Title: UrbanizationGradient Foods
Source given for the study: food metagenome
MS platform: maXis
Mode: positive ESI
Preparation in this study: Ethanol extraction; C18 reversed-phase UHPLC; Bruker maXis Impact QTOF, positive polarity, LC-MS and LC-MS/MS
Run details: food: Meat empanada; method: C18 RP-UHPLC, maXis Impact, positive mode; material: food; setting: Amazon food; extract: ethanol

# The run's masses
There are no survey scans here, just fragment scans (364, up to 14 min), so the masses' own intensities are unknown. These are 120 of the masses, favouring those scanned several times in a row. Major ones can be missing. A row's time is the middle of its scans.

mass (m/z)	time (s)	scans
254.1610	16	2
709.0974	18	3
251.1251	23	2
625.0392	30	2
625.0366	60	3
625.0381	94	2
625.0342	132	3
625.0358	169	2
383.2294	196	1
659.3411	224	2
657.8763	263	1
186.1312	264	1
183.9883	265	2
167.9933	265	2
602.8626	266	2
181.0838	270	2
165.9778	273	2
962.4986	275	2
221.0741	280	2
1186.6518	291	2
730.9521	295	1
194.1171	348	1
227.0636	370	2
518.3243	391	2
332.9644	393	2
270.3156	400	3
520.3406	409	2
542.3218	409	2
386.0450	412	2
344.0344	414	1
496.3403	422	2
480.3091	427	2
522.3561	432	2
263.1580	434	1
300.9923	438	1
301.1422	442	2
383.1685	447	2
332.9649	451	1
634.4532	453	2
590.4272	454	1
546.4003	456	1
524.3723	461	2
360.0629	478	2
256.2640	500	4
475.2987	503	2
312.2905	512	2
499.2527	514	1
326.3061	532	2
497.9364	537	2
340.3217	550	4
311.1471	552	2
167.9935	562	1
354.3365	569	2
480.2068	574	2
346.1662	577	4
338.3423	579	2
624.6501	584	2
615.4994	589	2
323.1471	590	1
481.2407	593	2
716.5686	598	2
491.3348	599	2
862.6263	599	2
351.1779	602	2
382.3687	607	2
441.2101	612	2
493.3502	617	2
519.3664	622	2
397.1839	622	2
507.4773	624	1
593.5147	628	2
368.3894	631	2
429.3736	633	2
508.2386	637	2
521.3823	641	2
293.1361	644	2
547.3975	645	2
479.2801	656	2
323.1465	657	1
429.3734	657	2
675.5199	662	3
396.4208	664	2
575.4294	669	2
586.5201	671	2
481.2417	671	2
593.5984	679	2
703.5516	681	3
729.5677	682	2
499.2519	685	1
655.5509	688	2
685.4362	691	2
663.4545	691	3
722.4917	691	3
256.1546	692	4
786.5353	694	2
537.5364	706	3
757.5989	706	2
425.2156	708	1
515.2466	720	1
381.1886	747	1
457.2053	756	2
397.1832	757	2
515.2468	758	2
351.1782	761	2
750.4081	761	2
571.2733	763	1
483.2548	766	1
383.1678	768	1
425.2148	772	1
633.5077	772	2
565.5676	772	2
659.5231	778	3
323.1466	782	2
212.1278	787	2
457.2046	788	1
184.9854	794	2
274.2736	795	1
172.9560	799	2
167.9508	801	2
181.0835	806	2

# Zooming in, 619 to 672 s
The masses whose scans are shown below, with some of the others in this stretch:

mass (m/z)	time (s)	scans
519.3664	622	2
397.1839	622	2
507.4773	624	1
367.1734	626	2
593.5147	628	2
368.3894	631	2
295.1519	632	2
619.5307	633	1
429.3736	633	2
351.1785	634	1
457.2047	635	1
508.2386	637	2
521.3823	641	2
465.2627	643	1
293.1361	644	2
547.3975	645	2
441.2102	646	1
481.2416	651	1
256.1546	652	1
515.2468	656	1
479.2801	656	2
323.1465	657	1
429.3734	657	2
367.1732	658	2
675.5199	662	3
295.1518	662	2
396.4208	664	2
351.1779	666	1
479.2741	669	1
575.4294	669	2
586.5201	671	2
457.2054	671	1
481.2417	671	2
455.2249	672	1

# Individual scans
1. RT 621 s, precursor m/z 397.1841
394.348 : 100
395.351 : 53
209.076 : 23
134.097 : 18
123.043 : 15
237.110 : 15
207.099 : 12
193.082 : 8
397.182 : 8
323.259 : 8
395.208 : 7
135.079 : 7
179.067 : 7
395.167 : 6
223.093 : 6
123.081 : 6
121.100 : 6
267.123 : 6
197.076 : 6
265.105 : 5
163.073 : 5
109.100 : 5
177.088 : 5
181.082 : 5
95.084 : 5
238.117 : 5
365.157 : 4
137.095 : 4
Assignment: Best ion formula, uncertain: C18H30NaO8+. Much of the strong signal is not assigned to this ion.

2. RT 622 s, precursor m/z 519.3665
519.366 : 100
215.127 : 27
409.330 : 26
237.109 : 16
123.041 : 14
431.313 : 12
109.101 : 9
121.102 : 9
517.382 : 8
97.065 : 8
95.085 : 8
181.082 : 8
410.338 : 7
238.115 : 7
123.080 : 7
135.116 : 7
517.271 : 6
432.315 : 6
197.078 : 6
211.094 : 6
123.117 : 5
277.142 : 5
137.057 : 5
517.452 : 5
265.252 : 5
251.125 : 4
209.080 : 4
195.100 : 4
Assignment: Best ion formula, uncertain: C29H52NaO6+.
Assigned peaks: m/z 95.085 C7H11+ | m/z 97.065 C6H9O+ | m/z 109.101 C8H13+ | m/z 121.102 C9H13+ | m/z 123.117 C9H15+ | m/z 135.116 C10H15+ | m/z 137.057 C6H10NaO2+ | m/z 195.100 C9H16NaO3+ | m/z 197.078 C8H14NaO4+ | m/z 211.094 C9H16NaO4+ | m/z 215.127 C11H19O4+ | m/z 251.125 C12H20NaO4+ | m/z 265.252 C18H33O+ | m/z 519.366 C29H52NaO6+ (precursor)

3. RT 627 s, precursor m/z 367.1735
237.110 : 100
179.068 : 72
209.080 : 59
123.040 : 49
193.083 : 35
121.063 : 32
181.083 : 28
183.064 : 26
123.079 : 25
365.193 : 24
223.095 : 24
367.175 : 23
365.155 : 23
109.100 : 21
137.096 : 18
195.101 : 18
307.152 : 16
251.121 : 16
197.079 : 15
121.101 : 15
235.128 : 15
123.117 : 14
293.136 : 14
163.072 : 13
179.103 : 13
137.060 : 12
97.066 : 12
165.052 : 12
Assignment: Best ion formula, uncertain: C17H28NaO7+. This spectrum alone may not be enough to confirm it. Estimated probability 0.70.
Assigned peaks: m/z 121.063 C6H10NaO+ | m/z 121.101 C9H13+ | m/z 123.117 C9H15+ | m/z 137.060 C8H9O2+ | m/z 137.096 C9H13O+ | m/z 163.072 C8H12NaO2+ | m/z 165.052 C7H10NaO3+ | m/z 179.068 C8H12NaO3+ | m/z 181.083 C8H14NaO3+ | m/z 183.064 C9H11O4+ | m/z 193.083 C9H14NaO3+ | m/z 195.101 C11H15O3+ | m/z 197.079 C8H14NaO4+ | m/z 223.095 C10H16NaO4+ | m/z 307.152 C15H24NaO5+ (C2H4O2 lost) | m/z 367.175 C17H28NaO7+ (precursor)

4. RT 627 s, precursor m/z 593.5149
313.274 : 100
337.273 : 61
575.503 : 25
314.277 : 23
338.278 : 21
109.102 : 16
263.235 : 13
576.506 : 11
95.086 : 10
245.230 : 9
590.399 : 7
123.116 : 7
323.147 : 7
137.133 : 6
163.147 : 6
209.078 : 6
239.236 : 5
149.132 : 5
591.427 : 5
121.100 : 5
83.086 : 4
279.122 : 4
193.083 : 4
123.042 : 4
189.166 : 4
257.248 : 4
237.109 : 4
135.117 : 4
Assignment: Best ion formula, uncertain: C37H69O5+.
Assigned peaks: m/z 83.086 C6H11+ | m/z 95.086 C7H11+ | m/z 109.102 C8H13+ | m/z 123.116 C9H15+ | m/z 137.133 C10H17+ | m/z 149.132 C11H17+ | m/z 163.147 C12H19+ | m/z 239.236 C16H31O+ | m/z 257.248 C16H33O2+ | m/z 263.235 C18H31O+ | m/z 313.274 C19H37O3+ | m/z 337.273 C21H37O3+ | m/z 575.503 C37H67O4+ (H2O lost)

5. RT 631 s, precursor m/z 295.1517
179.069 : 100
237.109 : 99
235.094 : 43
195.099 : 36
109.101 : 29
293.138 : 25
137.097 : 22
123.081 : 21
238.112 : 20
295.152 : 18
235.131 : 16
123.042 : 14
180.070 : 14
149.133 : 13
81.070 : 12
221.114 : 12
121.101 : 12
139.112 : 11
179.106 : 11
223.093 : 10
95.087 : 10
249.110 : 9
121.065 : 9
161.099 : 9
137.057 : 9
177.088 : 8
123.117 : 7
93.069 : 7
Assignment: Tentatively Puromycin aminonucleoside, CN(C)c1ncnc2c1ncn2C1OC(CO)C(N)C1O (C12H18N6O3, [M+H]+). This spectrum alone may not be enough to confirm it. Estimated probability 0.52.
Possible structures for C12H18N6O3 [M+H]+ (probability): Puromycin aminonucleoside, CN(C)c1ncnc2c1ncn2C1OC(CO)C(N)C1O, p=0.52 | CN(C)c1ncnc2c1ncn2C1OC(CO)C(O)C1N, p=0.03 | none of these, p=0.45
Assigned peaks: m/z 81.070 C6H9+ | m/z 93.069 C7H9+ | m/z 109.101 C8H13+ | m/z 121.065 C8H9O+ | m/z 177.088 C7H9N6+ | m/z 179.069 C8H9N3O2+• | m/z 195.099 C7H11N6O+ | m/z 221.114 C9H13N6O+ (C3H6O2 lost) | m/z 223.093 C8H11N6O2+ (C4H8O lost) | m/z 235.094 C9H11N6O2+ (C3H8O lost) | m/z 235.131 C10H15N6O+ (C2H4O2 lost) | m/z 295.152 C12H19N6O3+ (precursor)

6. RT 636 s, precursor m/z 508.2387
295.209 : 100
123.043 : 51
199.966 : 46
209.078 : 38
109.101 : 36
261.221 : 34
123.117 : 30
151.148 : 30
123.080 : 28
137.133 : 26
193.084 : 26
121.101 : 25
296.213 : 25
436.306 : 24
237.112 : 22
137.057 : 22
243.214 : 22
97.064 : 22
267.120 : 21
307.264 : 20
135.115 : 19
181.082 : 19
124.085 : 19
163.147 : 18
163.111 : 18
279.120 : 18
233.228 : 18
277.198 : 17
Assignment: Low-mass fragments fit 163.147 C12H19+, 151.148 C11H19+, 137.133 C10H17+, 123.117 C9H15+, 121.101 C9H13+, 109.101 C8H13+.

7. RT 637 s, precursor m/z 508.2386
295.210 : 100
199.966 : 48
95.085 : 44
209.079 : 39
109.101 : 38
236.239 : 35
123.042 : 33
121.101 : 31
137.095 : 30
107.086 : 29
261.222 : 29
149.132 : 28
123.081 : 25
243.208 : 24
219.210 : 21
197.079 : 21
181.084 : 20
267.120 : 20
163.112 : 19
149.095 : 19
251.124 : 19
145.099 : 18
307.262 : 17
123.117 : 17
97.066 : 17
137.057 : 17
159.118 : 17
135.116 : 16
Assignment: Low-mass fragments fit 163.112 C11H15O+, 149.132 C11H17+, 135.116 C10H15+, 123.117 C9H15+, 121.101 C9H13+, 109.101 C8H13+, 95.085 C7H11+.

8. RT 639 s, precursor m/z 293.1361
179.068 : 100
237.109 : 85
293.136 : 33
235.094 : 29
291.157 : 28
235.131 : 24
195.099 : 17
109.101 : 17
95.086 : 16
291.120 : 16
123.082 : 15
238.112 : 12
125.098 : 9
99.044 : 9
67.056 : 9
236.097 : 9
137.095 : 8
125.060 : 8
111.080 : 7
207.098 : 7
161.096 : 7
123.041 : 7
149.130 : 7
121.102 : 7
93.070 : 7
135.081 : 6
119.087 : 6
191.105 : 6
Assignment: Best ion formula, uncertain: C14H22NaO5+. This spectrum alone may not be enough to confirm it. Estimated probability 0.66.
Assigned peaks: m/z 93.070 C7H9+ | m/z 95.086 C7H11+ | m/z 99.044 C5H7O2+ | m/z 109.101 C8H13+ | m/z 111.080 C7H11O+ | m/z 125.060 C7H9O2+ | m/z 135.081 C9H11O+ | m/z 137.095 C9H13O+ | m/z 161.096 C11H13O+ | m/z 179.068 C8H12NaO3+ | m/z 191.105 C10H16NaO2+ | m/z 195.099 C9H16NaO3+ (C5H6O2 lost) | m/z 207.098 C10H16NaO3+ (C4H6O2 lost) | m/z 235.094 C11H16NaO4+ (C3H6O lost) | m/z 293.136 C14H22NaO5+ (precursor)

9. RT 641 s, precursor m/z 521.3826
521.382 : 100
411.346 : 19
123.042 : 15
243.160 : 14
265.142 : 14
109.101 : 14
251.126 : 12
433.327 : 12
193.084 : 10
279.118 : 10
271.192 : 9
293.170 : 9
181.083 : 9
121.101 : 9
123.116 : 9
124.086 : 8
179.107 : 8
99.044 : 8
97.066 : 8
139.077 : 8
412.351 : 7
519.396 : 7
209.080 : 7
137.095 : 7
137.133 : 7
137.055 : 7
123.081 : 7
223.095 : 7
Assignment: Ion C29H54NaO6+, likely [M+Na]+ of C29H54O6; structure open. A better scan would help confirm this. Estimated probability 0.74.
Assigned peaks: m/z 99.044 C5H7O2+ | m/z 109.101 C8H13+ | m/z 121.101 C9H13+ | m/z 123.116 C9H15+ | m/z 137.095 C9H13O+ | m/z 137.133 C10H17+ | m/z 179.107 C11H15O2+ | m/z 181.083 C8H14NaO3+ | m/z 193.084 C9H14NaO3+ | m/z 223.095 C12H15O4+ | m/z 243.160 C13H23O4+ | m/z 251.126 C12H20NaO4+ | m/z 265.142 C15H21O4+ | m/z 411.346 C25H47O4+ | m/z 433.327 C25H46NaO4+ (C4H8O2 lost) | m/z 521.382 C29H54NaO6+ (precursor)

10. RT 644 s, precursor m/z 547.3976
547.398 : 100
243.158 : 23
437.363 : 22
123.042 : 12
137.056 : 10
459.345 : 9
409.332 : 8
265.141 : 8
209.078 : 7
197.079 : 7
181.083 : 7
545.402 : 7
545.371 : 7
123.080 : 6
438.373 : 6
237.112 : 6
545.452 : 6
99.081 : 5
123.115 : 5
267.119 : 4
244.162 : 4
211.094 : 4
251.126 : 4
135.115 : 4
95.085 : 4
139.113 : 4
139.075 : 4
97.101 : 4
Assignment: Best ion formula, uncertain: C31H56NaO6+.
Assigned peaks: m/z 95.085 C7H11+ | m/z 97.101 C7H13+ | m/z 99.081 C6H11O+ | m/z 137.056 C6H10NaO2+ | m/z 139.075 C8H11O2+ | m/z 181.083 C8H14NaO3+ | m/z 197.079 C8H14NaO4+ | m/z 211.094 C9H16NaO4+ | m/z 243.158 C13H23O4+ | m/z 265.141 C13H22NaO4+ | m/z 267.119 C12H20NaO5+ | m/z 409.332 C25H45O4+ | m/z 437.363 C27H49O4+ | m/z 547.398 C31H56NaO6+ (precursor)

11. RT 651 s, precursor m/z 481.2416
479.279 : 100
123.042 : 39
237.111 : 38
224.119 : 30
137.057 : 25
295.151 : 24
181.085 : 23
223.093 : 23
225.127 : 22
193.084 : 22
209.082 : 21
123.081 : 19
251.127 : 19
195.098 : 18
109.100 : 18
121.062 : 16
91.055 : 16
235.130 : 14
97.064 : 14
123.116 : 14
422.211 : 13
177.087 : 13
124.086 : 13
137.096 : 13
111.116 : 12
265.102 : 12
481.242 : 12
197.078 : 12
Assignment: Low-mass fragments fit 137.096 C9H13O+, 124.086 C6H10N3+, 123.116 C9H15+, 111.116 C8H15+, 109.100 C8H13+, 91.055 C7H7+. Often a marker: 91.055 (benzyl or tropylium); isomers are possible.

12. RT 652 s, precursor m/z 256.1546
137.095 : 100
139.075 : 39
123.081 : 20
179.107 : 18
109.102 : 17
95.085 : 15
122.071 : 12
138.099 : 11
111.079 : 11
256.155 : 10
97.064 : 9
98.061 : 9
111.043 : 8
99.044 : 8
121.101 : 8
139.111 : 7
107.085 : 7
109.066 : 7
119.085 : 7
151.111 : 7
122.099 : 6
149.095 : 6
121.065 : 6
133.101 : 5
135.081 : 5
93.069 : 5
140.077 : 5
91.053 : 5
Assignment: Composition C13H22NO4+; not identified further. Estimated probability 0.97.
Assigned peaks: m/z 93.069 C7H9+ | m/z 95.085 C7H11+ | m/z 97.064 C6H9O+ | m/z 99.044 C5H7O2+ | m/z 107.085 C8H11+ | m/z 109.102 C8H13+ | m/z 111.043 C6H7O2+ | m/z 111.079 C7H11O+ | m/z 119.085 C9H11+ | m/z 121.065 C8H9O+ | m/z 121.101 C9H13+ | m/z 133.101 C10H13+ | m/z 135.081 C9H11O+ | m/z 137.095 C9H13O+ | m/z 139.075 C8H11O2+ | m/z 139.111 C9H15O+ | m/z 149.095 C10H13O+ | m/z 151.111 C10H15O+ | m/z 179.107 C11H15O2+ (C2H7NO2 lost) | m/z 256.155 C13H22NO4+ (precursor)

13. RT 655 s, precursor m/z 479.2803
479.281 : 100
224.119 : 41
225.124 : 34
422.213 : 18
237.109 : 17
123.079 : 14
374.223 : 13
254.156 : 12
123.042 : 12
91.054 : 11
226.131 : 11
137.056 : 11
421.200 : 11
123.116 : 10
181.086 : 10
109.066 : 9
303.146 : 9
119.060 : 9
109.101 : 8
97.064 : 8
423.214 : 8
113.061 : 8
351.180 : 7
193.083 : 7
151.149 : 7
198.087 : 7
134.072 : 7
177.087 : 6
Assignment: Low-mass fragments fit 151.149 C11H19+, 123.116 C9H15+, 119.060 C7H7N2+, 109.101 C8H13+, 91.054 C7H7+. Often a marker: 91.054 (benzyl or tropylium); isomers are possible.

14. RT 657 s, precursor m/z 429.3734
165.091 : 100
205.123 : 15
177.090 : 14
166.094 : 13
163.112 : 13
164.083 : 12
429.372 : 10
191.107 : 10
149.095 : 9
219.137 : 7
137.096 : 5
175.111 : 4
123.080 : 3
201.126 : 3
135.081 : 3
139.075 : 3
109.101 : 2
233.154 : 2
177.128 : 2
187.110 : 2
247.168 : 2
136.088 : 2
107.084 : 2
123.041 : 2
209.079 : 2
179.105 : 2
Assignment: Composition C29H49O2+; not identified further. Estimated probability 0.98.
Assigned peaks: m/z 137.096 C9H13O+ | m/z 149.095 C10H13O+ | m/z 163.112 C11H15O+ | m/z 164.083 C10H12O2+• | m/z 165.091 C10H13O2+ | m/z 175.111 C12H15O+ | m/z 177.090 C11H13O2+ | m/z 191.107 C12H15O2+ | m/z 205.123 C13H17O2+ | m/z 219.137 C14H19O2+ | m/z 429.372 C29H49O2+ (precursor)

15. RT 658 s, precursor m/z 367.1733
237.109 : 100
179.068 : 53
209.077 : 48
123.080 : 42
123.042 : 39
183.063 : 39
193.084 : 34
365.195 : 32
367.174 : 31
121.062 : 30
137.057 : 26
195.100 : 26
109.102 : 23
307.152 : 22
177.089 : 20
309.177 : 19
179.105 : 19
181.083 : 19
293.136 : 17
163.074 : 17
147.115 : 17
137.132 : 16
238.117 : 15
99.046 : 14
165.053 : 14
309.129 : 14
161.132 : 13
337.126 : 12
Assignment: Best ion formula, uncertain: C17H28NaO7+. A better scan would help confirm this. Estimated probability 0.54.
Assigned peaks: m/z 109.102 C8H13+ | m/z 121.062 C6H10NaO+ | m/z 137.057 C6H10NaO2+ | m/z 137.132 C10H17+ | m/z 161.132 C12H17+ | m/z 163.074 C10H11O2+ | m/z 177.089 C9H14NaO2+ | m/z 179.068 C8H12NaO3+ | m/z 179.105 C9H16NaO2+ | m/z 181.083 C8H14NaO3+ | m/z 183.063 C7H12NaO4+ | m/z 193.084 C9H14NaO3+ | m/z 195.100 C9H16NaO3+ | m/z 293.136 C14H22NaO5+ (C3H6O2 lost) | m/z 309.129 C14H22NaO6+ (C3H6O lost) | m/z 337.126 C15H22NaO7+ (C2H6 lost) | m/z 367.174 C17H28NaO7+ (precursor)

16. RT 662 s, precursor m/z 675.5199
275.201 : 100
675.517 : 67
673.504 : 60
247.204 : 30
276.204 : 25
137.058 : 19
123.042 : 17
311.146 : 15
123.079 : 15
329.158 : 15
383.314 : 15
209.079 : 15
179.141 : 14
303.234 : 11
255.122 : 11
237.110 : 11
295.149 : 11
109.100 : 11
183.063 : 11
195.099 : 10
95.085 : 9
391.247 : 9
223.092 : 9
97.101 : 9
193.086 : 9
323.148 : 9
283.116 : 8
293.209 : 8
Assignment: Low-mass fragments fit 109.100 C8H13+, 97.101 C7H13+, 95.085 C7H11+.

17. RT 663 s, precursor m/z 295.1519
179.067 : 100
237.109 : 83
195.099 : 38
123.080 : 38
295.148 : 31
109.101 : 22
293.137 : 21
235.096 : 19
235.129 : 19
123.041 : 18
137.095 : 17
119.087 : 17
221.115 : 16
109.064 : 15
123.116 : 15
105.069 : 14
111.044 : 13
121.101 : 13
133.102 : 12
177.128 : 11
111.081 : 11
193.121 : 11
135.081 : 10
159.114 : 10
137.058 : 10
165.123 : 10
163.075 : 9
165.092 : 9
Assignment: Neutral losses: C2H4O2 to 235.129. Low-mass fragments fit 165.123 C6H17N2O3+, 123.116 C9H15+, 121.101 C9H13+, 111.044 C6H7O2+, 109.101 C8H13+, 105.069 C8H9+. Tentative formulas, best first: C14H22F3O3+ 0.19.

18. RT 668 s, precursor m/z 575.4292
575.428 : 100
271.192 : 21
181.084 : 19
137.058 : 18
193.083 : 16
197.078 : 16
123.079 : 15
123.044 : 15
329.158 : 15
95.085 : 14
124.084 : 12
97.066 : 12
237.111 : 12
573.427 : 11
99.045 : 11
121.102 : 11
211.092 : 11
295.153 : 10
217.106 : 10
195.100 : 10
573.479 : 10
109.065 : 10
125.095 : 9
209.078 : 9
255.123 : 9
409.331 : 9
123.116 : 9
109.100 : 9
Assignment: Best ion formula, uncertain: C33H60NaO6+. A better scan would help confirm this. Estimated probability 0.81.
Assigned peaks: m/z 95.085 C7H11+ | m/z 99.045 C5H7O2+ | m/z 109.065 C7H9O+ | m/z 109.100 C8H13+ | m/z 121.102 C9H13+ | m/z 123.116 C9H15+ | m/z 137.058 C6H10NaO2+ | m/z 181.084 C8H14NaO3+ | m/z 193.083 C9H14NaO3+ | m/z 195.100 C9H16NaO3+ | m/z 197.078 C8H14NaO4+ | m/z 217.106 C10H17O5+ | m/z 255.123 C13H19O5+ | m/z 409.331 C25H45O4+ | m/z 575.428 C33H60NaO6+ (precursor)

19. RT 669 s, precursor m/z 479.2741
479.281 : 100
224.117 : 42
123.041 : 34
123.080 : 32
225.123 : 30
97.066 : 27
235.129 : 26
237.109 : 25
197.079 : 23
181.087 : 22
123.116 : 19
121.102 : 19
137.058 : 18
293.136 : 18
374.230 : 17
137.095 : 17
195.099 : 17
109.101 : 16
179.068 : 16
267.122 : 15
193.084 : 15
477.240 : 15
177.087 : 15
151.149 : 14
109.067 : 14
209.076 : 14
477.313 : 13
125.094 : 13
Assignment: Low-mass fragments fit 121.102 C9H13+, 109.101 C8H13+.

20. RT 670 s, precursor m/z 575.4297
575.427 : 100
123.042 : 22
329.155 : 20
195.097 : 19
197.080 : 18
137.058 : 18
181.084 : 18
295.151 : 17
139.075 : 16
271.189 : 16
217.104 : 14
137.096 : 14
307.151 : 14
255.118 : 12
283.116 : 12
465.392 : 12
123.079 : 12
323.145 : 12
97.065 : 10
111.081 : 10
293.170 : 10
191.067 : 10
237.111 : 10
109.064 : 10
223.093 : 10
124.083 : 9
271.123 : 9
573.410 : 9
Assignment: Best ion formula, uncertain: C33H60NaO6+.
Assigned peaks: m/z 97.065 C6H9O+ | m/z 109.064 C7H9O+ | m/z 111.081 C7H11O+ | m/z 137.058 C6H10NaO2+ | m/z 137.096 C9H13O+ | m/z 139.075 C8H11O2+ | m/z 181.084 C8H14NaO3+ | m/z 191.067 C9H12NaO3+ | m/z 197.080 C10H13O4+ | m/z 217.104 C8H18NaO5+ | m/z 223.093 C10H16NaO4+ | m/z 271.189 C15H27O4+ | m/z 293.170 C15H26NaO4+ | m/z 295.151 C14H24NaO5+ | m/z 307.151 C15H24NaO5+ | m/z 323.145 C15H24NaO6+ | m/z 575.427 C33H60NaO6+ (precursor)

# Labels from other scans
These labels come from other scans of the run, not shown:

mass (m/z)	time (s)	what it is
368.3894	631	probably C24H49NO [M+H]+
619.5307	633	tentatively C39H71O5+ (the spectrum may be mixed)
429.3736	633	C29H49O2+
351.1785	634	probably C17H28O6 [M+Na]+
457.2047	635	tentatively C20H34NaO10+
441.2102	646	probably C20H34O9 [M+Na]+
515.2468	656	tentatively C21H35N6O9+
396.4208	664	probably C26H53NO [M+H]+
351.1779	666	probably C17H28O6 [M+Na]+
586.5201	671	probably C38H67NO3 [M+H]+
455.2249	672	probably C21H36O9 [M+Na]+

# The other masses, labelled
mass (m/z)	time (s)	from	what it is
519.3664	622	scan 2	tentatively C29H52NaO6+
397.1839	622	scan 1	tentatively C18H30NaO8+ (the spectrum may be mixed)
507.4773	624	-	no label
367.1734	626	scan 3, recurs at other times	tentatively C17H28NaO7+ (perhaps background, or a peak's tail)
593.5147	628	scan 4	tentatively C37H69O5+
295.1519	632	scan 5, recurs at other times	tentatively Puromycin aminonucleoside, C12H18N6O3 [M+H]+ (perhaps background, or a peak's tail)
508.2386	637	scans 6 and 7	no label
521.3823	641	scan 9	probably C29H54O6 [M+Na]+
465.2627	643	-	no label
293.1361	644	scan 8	tentatively C14H22NaO5+
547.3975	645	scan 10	tentatively C31H56NaO6+
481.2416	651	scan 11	no label
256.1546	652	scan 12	C13H22NO4+
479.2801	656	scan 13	no label
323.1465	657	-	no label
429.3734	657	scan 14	C29H49O2+
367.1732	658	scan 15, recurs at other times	tentatively C17H28NaO7+ (perhaps background, or a peak's tail)
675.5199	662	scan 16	no label
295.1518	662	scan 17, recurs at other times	no label (perhaps background, or a peak's tail)
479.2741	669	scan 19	no label
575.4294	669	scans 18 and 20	tentatively C33H60NaO6+
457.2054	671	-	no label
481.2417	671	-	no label